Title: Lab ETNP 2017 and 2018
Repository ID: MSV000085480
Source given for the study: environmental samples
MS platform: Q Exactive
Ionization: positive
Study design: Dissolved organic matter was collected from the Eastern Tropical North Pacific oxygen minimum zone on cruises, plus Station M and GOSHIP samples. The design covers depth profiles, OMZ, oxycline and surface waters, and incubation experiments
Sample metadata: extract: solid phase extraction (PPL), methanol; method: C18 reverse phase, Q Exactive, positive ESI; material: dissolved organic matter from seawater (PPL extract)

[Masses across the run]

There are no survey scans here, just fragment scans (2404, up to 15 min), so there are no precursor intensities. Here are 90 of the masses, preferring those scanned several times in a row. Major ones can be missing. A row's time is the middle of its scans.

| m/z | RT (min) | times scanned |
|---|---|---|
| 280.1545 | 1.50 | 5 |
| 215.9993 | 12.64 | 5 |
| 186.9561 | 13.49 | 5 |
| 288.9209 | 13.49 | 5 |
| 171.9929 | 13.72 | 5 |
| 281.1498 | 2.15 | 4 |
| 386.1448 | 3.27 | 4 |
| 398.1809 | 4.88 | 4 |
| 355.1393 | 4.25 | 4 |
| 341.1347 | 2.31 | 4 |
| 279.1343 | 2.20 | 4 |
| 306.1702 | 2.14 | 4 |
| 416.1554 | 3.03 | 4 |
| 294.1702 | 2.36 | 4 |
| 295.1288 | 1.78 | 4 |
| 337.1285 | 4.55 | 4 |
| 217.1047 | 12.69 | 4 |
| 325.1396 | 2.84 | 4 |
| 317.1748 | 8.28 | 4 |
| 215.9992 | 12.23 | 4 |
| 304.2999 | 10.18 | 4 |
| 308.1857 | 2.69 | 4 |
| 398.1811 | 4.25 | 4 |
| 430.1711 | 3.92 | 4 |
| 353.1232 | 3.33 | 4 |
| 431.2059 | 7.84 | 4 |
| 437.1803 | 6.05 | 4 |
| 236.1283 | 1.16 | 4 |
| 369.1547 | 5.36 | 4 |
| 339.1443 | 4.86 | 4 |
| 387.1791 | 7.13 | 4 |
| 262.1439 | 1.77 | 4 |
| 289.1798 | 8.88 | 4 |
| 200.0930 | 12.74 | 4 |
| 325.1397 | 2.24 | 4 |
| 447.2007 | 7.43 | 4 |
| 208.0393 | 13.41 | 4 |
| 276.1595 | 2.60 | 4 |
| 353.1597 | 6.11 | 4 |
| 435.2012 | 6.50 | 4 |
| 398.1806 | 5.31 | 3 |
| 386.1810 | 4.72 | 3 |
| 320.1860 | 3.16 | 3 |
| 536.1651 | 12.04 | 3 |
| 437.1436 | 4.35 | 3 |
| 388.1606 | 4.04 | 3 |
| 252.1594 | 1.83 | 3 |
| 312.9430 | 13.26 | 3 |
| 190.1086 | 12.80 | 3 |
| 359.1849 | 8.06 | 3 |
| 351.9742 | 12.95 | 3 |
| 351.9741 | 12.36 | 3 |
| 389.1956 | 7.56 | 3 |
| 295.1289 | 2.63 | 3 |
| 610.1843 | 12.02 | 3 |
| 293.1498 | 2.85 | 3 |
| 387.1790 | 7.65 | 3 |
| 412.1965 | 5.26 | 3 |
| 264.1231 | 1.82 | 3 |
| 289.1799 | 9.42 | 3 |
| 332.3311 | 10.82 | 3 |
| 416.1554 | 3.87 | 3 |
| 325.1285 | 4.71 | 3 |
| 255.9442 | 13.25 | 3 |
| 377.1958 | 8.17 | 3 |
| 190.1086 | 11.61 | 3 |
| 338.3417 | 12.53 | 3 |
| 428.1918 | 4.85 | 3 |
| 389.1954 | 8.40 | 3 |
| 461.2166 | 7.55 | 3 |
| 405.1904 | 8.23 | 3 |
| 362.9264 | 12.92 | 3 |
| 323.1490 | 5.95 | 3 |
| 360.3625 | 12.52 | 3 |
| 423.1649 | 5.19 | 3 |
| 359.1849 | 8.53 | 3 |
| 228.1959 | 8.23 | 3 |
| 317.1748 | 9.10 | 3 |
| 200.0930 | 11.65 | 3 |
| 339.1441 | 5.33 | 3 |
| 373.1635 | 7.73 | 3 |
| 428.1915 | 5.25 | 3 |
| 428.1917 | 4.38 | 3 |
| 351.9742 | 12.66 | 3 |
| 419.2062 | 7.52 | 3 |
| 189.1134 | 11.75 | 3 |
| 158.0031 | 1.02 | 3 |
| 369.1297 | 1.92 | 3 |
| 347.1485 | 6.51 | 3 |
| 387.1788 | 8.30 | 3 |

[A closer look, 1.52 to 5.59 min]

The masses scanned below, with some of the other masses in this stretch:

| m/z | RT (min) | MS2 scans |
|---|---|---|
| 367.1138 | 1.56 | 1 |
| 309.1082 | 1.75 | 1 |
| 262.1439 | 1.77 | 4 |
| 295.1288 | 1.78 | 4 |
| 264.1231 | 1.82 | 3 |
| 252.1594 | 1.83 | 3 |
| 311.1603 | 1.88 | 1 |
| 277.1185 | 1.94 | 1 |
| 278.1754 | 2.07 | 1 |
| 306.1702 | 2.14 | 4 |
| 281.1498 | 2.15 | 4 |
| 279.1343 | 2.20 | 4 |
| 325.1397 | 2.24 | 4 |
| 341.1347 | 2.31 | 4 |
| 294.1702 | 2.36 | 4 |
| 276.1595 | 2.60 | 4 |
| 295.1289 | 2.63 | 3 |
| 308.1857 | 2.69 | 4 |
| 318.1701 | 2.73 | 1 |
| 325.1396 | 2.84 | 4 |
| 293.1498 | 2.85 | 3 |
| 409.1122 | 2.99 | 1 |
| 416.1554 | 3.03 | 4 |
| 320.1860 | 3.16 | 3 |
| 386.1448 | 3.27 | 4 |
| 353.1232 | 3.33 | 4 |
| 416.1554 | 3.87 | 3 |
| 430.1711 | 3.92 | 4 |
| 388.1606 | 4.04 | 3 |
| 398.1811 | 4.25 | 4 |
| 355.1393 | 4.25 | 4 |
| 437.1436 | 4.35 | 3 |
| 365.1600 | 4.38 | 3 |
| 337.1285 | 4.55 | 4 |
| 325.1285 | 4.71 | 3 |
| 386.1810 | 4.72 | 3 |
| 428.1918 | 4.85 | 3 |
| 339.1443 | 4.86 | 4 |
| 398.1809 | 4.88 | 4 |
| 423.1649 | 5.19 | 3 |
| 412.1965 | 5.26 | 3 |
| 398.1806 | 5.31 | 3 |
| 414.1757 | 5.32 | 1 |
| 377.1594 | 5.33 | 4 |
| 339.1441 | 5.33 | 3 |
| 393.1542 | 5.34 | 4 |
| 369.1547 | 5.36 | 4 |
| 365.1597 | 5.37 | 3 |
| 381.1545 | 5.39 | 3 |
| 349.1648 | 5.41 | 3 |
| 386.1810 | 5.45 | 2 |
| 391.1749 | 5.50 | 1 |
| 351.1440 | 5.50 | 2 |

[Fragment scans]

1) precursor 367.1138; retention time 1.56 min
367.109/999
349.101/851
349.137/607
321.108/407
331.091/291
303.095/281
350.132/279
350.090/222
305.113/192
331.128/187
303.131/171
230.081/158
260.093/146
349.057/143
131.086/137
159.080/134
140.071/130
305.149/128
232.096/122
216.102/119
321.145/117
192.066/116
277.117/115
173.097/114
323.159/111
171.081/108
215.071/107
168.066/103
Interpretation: Mass differences fit CH2O2 to 321.108. Low-mass fragments fit 159.080 C11H11O+, 140.071 C7H10NO2+, 131.086 C10H11+.

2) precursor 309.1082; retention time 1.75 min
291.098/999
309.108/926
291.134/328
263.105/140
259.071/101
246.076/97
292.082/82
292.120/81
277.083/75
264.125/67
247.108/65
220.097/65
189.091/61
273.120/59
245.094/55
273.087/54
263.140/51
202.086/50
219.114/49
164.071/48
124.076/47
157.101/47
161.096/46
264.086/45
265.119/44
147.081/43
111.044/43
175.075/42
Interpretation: C14H17N2O6+; most likely C14H16N2O6 as [M+H]+. No structure assigned.
Candidates for C14H16N2O6 [M+H]+, with the chance of each: Indicaxanthin, O=C([O-])C1=CC(=CC=[N+]2CCCC2C(=O)O)CC(C(=O)O)N1 (0.10) | not listed (0.90)
Peaks: 309.108 C14H17N2O6+ precursor | 292.082 C14H14NO6+ | 291.098 C14H15N2O5+ | 277.083 C13H13N2O5+ | 273.087 C14H13N2O4+ | 265.119 C13H17N2O4+ | 259.071 C13H11N2O4+ | 247.108 C13H15N2O3+ | 246.076 C13H12NO4+ | 220.097 C12H14NO3+ | 219.114 C12H15N2O2+ | 202.086 C12H12NO2+ | 189.091 C12H13O2+ | 175.075 C11H11O2+ | 164.071 C9H10NO2+ | 161.096 C11H13O+ | 157.101 C12H13+ | 147.081 C10H11O+ | 124.076 C7H10NO+ | 111.044 C6H7O2+

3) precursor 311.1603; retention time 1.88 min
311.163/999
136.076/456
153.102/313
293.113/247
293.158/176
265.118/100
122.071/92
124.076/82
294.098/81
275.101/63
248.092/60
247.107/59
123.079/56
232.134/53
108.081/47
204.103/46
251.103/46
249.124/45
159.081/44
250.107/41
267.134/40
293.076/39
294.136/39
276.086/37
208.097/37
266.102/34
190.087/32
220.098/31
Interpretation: Mass differences fit C2H6O to 265.118, C8H13NO5 to 108.081. Low-mass fragments fit 153.102 C8H13N2O+, 136.076 C8H10NO+, 124.076 C7H10NO+, 122.071 C6H8N3+, 108.081 C7H10N+. Commonly read as 136.076 (tyrosine immonium), though other structures fit.

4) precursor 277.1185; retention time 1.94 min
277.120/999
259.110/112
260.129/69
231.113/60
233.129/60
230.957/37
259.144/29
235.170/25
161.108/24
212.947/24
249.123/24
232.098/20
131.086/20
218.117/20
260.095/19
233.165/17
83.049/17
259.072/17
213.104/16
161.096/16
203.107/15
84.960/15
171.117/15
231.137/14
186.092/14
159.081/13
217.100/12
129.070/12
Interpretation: C14H17N2O4+; most likely C14H16N2O4 as [M+H]+. No structure assigned.

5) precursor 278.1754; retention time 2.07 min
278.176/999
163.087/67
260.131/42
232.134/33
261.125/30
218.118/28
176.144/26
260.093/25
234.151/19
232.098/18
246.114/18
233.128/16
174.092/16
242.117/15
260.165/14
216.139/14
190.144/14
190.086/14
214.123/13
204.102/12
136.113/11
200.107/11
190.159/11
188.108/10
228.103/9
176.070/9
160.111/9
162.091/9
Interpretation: Ion formula probably C16H24NO3+.

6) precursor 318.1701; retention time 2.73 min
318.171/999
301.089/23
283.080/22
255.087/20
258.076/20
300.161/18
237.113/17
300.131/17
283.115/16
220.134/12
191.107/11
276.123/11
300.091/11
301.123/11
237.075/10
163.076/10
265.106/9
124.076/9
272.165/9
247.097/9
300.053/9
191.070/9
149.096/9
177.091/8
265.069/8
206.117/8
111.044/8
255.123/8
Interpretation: Ion formula probably C18H24NO4+.

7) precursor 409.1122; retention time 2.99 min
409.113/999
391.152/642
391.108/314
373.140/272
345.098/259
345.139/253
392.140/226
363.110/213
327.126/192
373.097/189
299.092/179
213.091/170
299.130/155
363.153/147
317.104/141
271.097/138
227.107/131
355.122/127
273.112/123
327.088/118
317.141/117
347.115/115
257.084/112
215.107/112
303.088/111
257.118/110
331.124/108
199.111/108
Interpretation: Ion formula probably C19H21O10+. This scan alone may not settle the call.

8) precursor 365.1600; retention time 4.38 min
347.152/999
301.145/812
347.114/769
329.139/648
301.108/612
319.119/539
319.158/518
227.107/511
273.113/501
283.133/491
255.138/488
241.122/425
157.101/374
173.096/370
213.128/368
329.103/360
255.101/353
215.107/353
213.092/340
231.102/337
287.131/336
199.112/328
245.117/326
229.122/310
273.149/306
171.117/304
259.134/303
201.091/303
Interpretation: Mass differences fit 2 H2O to 329.139, C2H6O to 319.119, CH2O2 + H2O to 301.145. Low-mass fragments fit 171.117 C13H15+, 157.101 C12H13+.

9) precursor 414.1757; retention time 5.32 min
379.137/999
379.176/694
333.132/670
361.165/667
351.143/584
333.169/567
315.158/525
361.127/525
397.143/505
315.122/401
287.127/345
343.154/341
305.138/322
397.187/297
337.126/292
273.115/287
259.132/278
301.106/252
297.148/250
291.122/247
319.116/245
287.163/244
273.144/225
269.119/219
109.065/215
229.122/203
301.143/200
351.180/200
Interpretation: The ion is C19H28NO9+. This ion alone may not settle the call.

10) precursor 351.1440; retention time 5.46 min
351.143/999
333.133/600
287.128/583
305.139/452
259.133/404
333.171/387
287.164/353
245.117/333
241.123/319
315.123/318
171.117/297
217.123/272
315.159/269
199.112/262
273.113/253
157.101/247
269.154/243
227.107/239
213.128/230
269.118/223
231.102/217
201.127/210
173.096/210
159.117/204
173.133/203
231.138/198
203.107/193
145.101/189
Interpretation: The ion is C18H23O7+.
Peaks: 351.143 C18H23O7+ precursor | 333.133 C18H21O6+ | 315.123 C18H19O5+ | 305.139 C17H21O5+ | 287.128 C17H19O4+ | 273.113 C16H17O4+ | 269.118 C17H17O3+ | 259.133 C16H19O3+ | 245.117 C15H17O3+ | 241.123 C16H17O2+ | 231.138 C15H19O2+ | 231.102 C14H15O3+ | 227.107 C15H15O2+ | 217.123 C14H17O2+ | 213.128 C15H17O+ | 203.107 C13H15O2+ | 201.127 C14H17O+ | 199.112 C14H15O+ | 173.133 C13H17+ | 173.096 C12H13O+ | 171.117 C13H15+ | 159.117 C12H15+ | 157.101 C12H13+ | 145.101 C11H13+

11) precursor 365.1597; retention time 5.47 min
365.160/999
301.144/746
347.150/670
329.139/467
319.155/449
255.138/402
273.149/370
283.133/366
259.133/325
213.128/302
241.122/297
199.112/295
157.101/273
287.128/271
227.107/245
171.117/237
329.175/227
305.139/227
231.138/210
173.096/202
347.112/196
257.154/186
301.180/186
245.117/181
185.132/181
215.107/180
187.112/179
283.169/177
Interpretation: C19H25O7+; most likely C19H24O7 as [M+H]+. No structure assigned.
Peaks: 365.160 C19H25O7+ precursor | 347.150 C19H23O6+ | 329.139 C19H21O5+ | 319.155 C18H23O5+ | 305.139 C17H21O5+ | 301.144 C18H21O4+ | 287.128 C17H19O4+ | 283.133 C18H19O3+ | 273.149 C17H21O3+ | 259.133 C16H19O3+ | 257.154 C17H21O2+ | 255.138 C17H19O2+ | 245.117 C15H17O3+ | 241.122 C16H17O2+ | 231.138 C15H19O2+ | 227.107 C15H15O2+ | 215.107 C14H15O2+ | 213.128 C15H17O+ | 199.112 C14H15O+ | 187.112 C13H15O+ | 185.132 C14H17+ | 173.096 C12H13O+ | 171.117 C13H15+ | 157.101 C12H13+

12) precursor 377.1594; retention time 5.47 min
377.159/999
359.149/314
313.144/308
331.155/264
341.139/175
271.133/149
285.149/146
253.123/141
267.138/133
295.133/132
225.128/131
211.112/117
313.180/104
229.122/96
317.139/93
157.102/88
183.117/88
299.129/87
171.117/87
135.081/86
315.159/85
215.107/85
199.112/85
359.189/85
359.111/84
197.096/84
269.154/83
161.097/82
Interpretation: The ion is C20H25O7+.
Peaks: 377.159 C20H25O7+ precursor | 359.149 C20H23O6+ | 341.139 C20H21O5+ | 331.155 C19H23O5+ | 317.139 C18H21O5+ | 315.159 C19H23O4+ | 313.144 C19H21O4+ | 299.129 C18H19O4+ | 295.133 C19H19O3+ | 285.149 C18H21O3+ | 271.133 C17H19O3+ | 269.154 C18H21O2+ | 267.138 C18H19O2+ | 253.123 C17H17O2+ | 229.122 C15H17O2+ | 225.128 C16H17O+ | 215.107 C14H15O2+ | 211.112 C15H15O+ | 199.112 C14H15O+ | 197.096 C14H13O+ | 183.117 C14H15+ | 171.117 C13H15+ | 161.097 C11H13O+ | 157.102 C12H13+ | 135.081 C9H11O+

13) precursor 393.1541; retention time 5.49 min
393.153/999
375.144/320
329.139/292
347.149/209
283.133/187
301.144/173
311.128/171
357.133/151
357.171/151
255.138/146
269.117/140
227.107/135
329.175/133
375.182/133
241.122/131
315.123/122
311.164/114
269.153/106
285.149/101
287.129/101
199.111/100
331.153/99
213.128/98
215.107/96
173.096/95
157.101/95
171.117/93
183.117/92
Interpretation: The ion is C20H25O8+.
Peaks: 393.153 C20H25O8+ precursor | 375.144 C20H23O7+ | 357.133 C20H21O6+ | 347.149 C19H23O6+ | 331.153 C19H23O5+ | 329.139 C19H21O5+ | 315.123 C18H19O5+ | 311.128 C19H19O4+ | 301.144 C18H21O4+ | 287.129 C17H19O4+ | 285.149 C18H21O3+ | 283.133 C18H19O3+ | 269.153 C18H21O2+ | 269.117 C17H17O3+ | 255.138 C17H19O2+ | 241.122 C16H17O2+ | 227.107 C15H15O2+ | 215.107 C14H15O2+ | 213.128 C15H17O+ | 199.111 C14H15O+ | 183.117 C14H15+ | 173.096 C12H13O+ | 171.117 C13H15+ | 157.101 C12H13+

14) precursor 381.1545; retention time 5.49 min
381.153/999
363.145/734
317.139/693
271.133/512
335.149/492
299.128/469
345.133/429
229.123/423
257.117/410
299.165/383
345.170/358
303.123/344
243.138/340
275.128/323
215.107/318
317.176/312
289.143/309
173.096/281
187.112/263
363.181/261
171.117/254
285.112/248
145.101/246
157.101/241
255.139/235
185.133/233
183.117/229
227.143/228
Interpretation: The ion is C19H25O8+.
Peaks: 381.153 C19H25O8+ precursor | 363.145 C19H23O7+ | 345.133 C19H21O6+ | 335.149 C18H23O6+ | 317.139 C18H21O5+ | 303.123 C17H19O5+ | 299.128 C18H19O4+ | 289.143 C17H21O4+ | 285.112 C17H17O4+ | 275.128 C16H19O4+ | 271.133 C17H19O3+ | 257.117 C16H17O3+ | 255.139 C17H19O2+ | 243.138 C16H19O2+ | 229.123 C15H17O2+ | 227.143 C16H19O+ | 215.107 C14H15O2+ | 187.112 C13H15O+ | 185.133 C14H17+ | 183.117 C14H15+ | 173.096 C12H13O+ | 171.117 C13H15+ | 157.101 C12H13+ | 145.101 C11H13+

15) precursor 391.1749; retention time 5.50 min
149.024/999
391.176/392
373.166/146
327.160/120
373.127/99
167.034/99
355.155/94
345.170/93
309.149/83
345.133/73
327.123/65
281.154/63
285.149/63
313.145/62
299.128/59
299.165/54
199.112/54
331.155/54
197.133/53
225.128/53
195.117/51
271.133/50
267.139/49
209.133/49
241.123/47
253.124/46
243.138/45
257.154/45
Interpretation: The ion is C21H27O7+.
Peaks: 391.176 C21H27O7+ precursor | 355.155 C21H23O5+ | 345.170 C20H25O5+ | 345.133 C19H21O6+ | 331.155 C19H23O5+ | 327.160 C20H23O4+ | 327.123 C19H19O5+ | 313.145 C19H21O4+ | 309.149 C20H21O3+ | 299.165 C19H23O3+ | 299.128 C18H19O4+ | 285.149 C18H21O3+ | 281.154 C19H21O2+ | 271.133 C17H19O3+ | 267.139 C18H19O2+ | 257.154 C17H21O2+ | 243.138 C16H19O2+ | 241.123 C16H17O2+ | 225.128 C16H17O+ | 209.133 C16H17+ | 199.112 C14H15O+ | 197.133 C15H17+ | 195.117 C15H15+ | 167.034 C8H7O4+ | 149.024 C8H5O3+

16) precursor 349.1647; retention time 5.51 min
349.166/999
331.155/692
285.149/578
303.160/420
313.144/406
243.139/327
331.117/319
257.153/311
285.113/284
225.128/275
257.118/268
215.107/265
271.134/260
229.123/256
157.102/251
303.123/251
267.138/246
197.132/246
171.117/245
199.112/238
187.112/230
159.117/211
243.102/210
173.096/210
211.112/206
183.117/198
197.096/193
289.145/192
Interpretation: The ion is C19H25O6+.
Peaks: 349.166 C19H25O6+ precursor | 331.155 C19H23O5+ | 313.144 C19H21O4+ | 303.160 C18H23O4+ | 303.123 C17H19O5+ | 289.145 C17H21O4+ | 285.149 C18H21O3+ | 285.113 C17H17O4+ | 271.134 C17H19O3+ | 267.138 C18H19O2+ | 257.153 C17H21O2+ | 257.118 C16H17O3+ | 243.139 C16H19O2+ | 243.102 C15H15O3+ | 229.123 C15H17O2+ | 225.128 C16H17O+ | 215.107 C14H15O2+ | 211.112 C15H15O+ | 199.112 C14H15O+ | 197.132 C15H17+ | 197.096 C14H13O+ | 187.112 C13H15O+ | 183.117 C14H15+ | 173.096 C12H13O+ | 171.117 C13H15+ | 159.117 C12H15+ | 157.102 C12H13+

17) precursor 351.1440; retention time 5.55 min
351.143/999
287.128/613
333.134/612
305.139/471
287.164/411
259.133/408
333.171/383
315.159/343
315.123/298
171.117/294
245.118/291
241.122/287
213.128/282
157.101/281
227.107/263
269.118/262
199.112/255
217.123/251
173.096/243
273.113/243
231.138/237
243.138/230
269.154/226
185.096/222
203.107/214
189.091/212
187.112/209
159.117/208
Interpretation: The ion is C18H23O7+.
Peaks: 351.143 C18H23O7+ precursor | 333.134 C18H21O6+ | 315.123 C18H19O5+ | 305.139 C17H21O5+ | 287.128 C17H19O4+ | 273.113 C16H17O4+ | 269.118 C17H17O3+ | 259.133 C16H19O3+ | 245.118 C15H17O3+ | 243.138 C16H19O2+ | 241.122 C16H17O2+ | 231.138 C15H19O2+ | 227.107 C15H15O2+ | 217.123 C14H17O2+ | 213.128 C15H17O+ | 203.107 C13H15O2+ | 199.112 C14H15O+ | 189.091 C12H13O2+ | 187.112 C13H15O+ | 185.096 C13H13O+ | 173.096 C12H13O+ | 171.117 C13H15+ | 159.117 C12H15+ | 157.101 C12H13+

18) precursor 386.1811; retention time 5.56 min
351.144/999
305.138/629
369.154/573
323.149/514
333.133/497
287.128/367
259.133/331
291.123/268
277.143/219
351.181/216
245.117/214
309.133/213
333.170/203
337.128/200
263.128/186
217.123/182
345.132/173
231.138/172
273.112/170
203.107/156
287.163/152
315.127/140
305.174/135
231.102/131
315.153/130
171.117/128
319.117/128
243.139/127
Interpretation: C18H28NO8+; most likely C18H24O8 as [M+NH4]+. No structure assigned.
Peaks: 369.154 C18H25O8+ | 351.144 C18H23O7+ | 337.128 C17H21O7+ | 333.133 C18H21O6+ | 323.149 C17H23O6+ | 319.117 C17H19O6+ | 309.133 C16H21O6+ | 305.138 C17H21O5+ | 291.123 C16H19O5+ | 287.128 C17H19O4+ | 277.143 C16H21O4+ | 273.112 C16H17O4+ | 263.128 C15H19O4+ | 259.133 C16H19O3+ | 245.117 C15H17O3+ | 243.139 C16H19O2+ | 231.138 C15H19O2+ | 217.123 C14H17O2+ | 203.107 C13H15O2+ | 171.117 C13H15+

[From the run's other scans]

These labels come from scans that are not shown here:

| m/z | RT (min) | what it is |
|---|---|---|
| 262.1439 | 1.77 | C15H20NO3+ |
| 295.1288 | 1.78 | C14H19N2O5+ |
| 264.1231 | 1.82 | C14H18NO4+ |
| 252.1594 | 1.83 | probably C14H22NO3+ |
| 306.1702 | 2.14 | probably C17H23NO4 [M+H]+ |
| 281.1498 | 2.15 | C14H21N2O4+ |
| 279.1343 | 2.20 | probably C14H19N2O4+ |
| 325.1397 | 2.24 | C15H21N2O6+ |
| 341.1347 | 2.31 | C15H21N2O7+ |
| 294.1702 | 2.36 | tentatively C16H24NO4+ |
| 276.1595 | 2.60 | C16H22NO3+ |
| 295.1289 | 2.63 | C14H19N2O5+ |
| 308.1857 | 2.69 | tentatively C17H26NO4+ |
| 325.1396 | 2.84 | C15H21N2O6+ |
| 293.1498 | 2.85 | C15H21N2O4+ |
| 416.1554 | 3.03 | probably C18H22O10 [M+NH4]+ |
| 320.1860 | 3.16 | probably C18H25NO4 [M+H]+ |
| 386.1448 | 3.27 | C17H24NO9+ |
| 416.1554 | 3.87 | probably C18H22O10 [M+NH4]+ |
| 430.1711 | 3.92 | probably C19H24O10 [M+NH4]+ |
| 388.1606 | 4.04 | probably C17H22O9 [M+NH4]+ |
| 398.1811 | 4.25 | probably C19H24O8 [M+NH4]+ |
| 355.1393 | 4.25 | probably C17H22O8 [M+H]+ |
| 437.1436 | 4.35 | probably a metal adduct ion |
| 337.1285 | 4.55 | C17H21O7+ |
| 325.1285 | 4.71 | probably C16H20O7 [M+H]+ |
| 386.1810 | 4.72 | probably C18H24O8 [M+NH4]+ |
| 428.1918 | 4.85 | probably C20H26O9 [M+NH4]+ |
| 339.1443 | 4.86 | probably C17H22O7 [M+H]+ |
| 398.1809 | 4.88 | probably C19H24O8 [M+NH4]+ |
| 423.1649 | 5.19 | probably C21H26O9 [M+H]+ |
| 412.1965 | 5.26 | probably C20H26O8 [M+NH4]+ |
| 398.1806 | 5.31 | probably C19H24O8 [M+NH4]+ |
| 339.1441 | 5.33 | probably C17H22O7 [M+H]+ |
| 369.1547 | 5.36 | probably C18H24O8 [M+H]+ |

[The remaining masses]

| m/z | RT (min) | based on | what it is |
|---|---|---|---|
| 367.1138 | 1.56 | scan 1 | no label |
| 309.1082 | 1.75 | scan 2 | probably C14H16N2O6 [M+H]+ |
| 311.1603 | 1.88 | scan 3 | no label |
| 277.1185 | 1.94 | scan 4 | probably C14H16N2O4 [M+H]+ |
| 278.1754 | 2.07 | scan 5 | tentatively C16H24NO3+ |
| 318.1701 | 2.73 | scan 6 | tentatively C18H24NO4+ |
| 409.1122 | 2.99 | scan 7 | tentatively C19H21O10+ |
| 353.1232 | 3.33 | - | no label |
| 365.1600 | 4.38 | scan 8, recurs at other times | no label (perhaps background, or a peak's tail) |
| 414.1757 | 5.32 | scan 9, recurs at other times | probably C19H28NO9+ (perhaps background, or a peak's tail) |
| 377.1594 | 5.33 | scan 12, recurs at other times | C20H25O7+ (perhaps background, or a peak's tail) |
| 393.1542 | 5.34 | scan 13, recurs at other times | C20H25O8+ (perhaps background, or a peak's tail) |
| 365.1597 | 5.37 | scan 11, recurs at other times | probably C19H24O7 [M+H]+ (perhaps background, or a peak's tail) |
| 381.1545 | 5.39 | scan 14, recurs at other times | C19H25O8+ (perhaps background, or a peak's tail) |
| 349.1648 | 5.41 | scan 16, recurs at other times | C19H25O6+ (perhaps background, or a peak's tail) |
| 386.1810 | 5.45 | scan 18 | probably C18H24O8 [M+NH4]+ |
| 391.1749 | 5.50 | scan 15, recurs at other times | C21H27O7+ (perhaps background, or a peak's tail) |
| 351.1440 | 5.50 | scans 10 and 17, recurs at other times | C18H23O7+ (perhaps background, or a peak's tail) |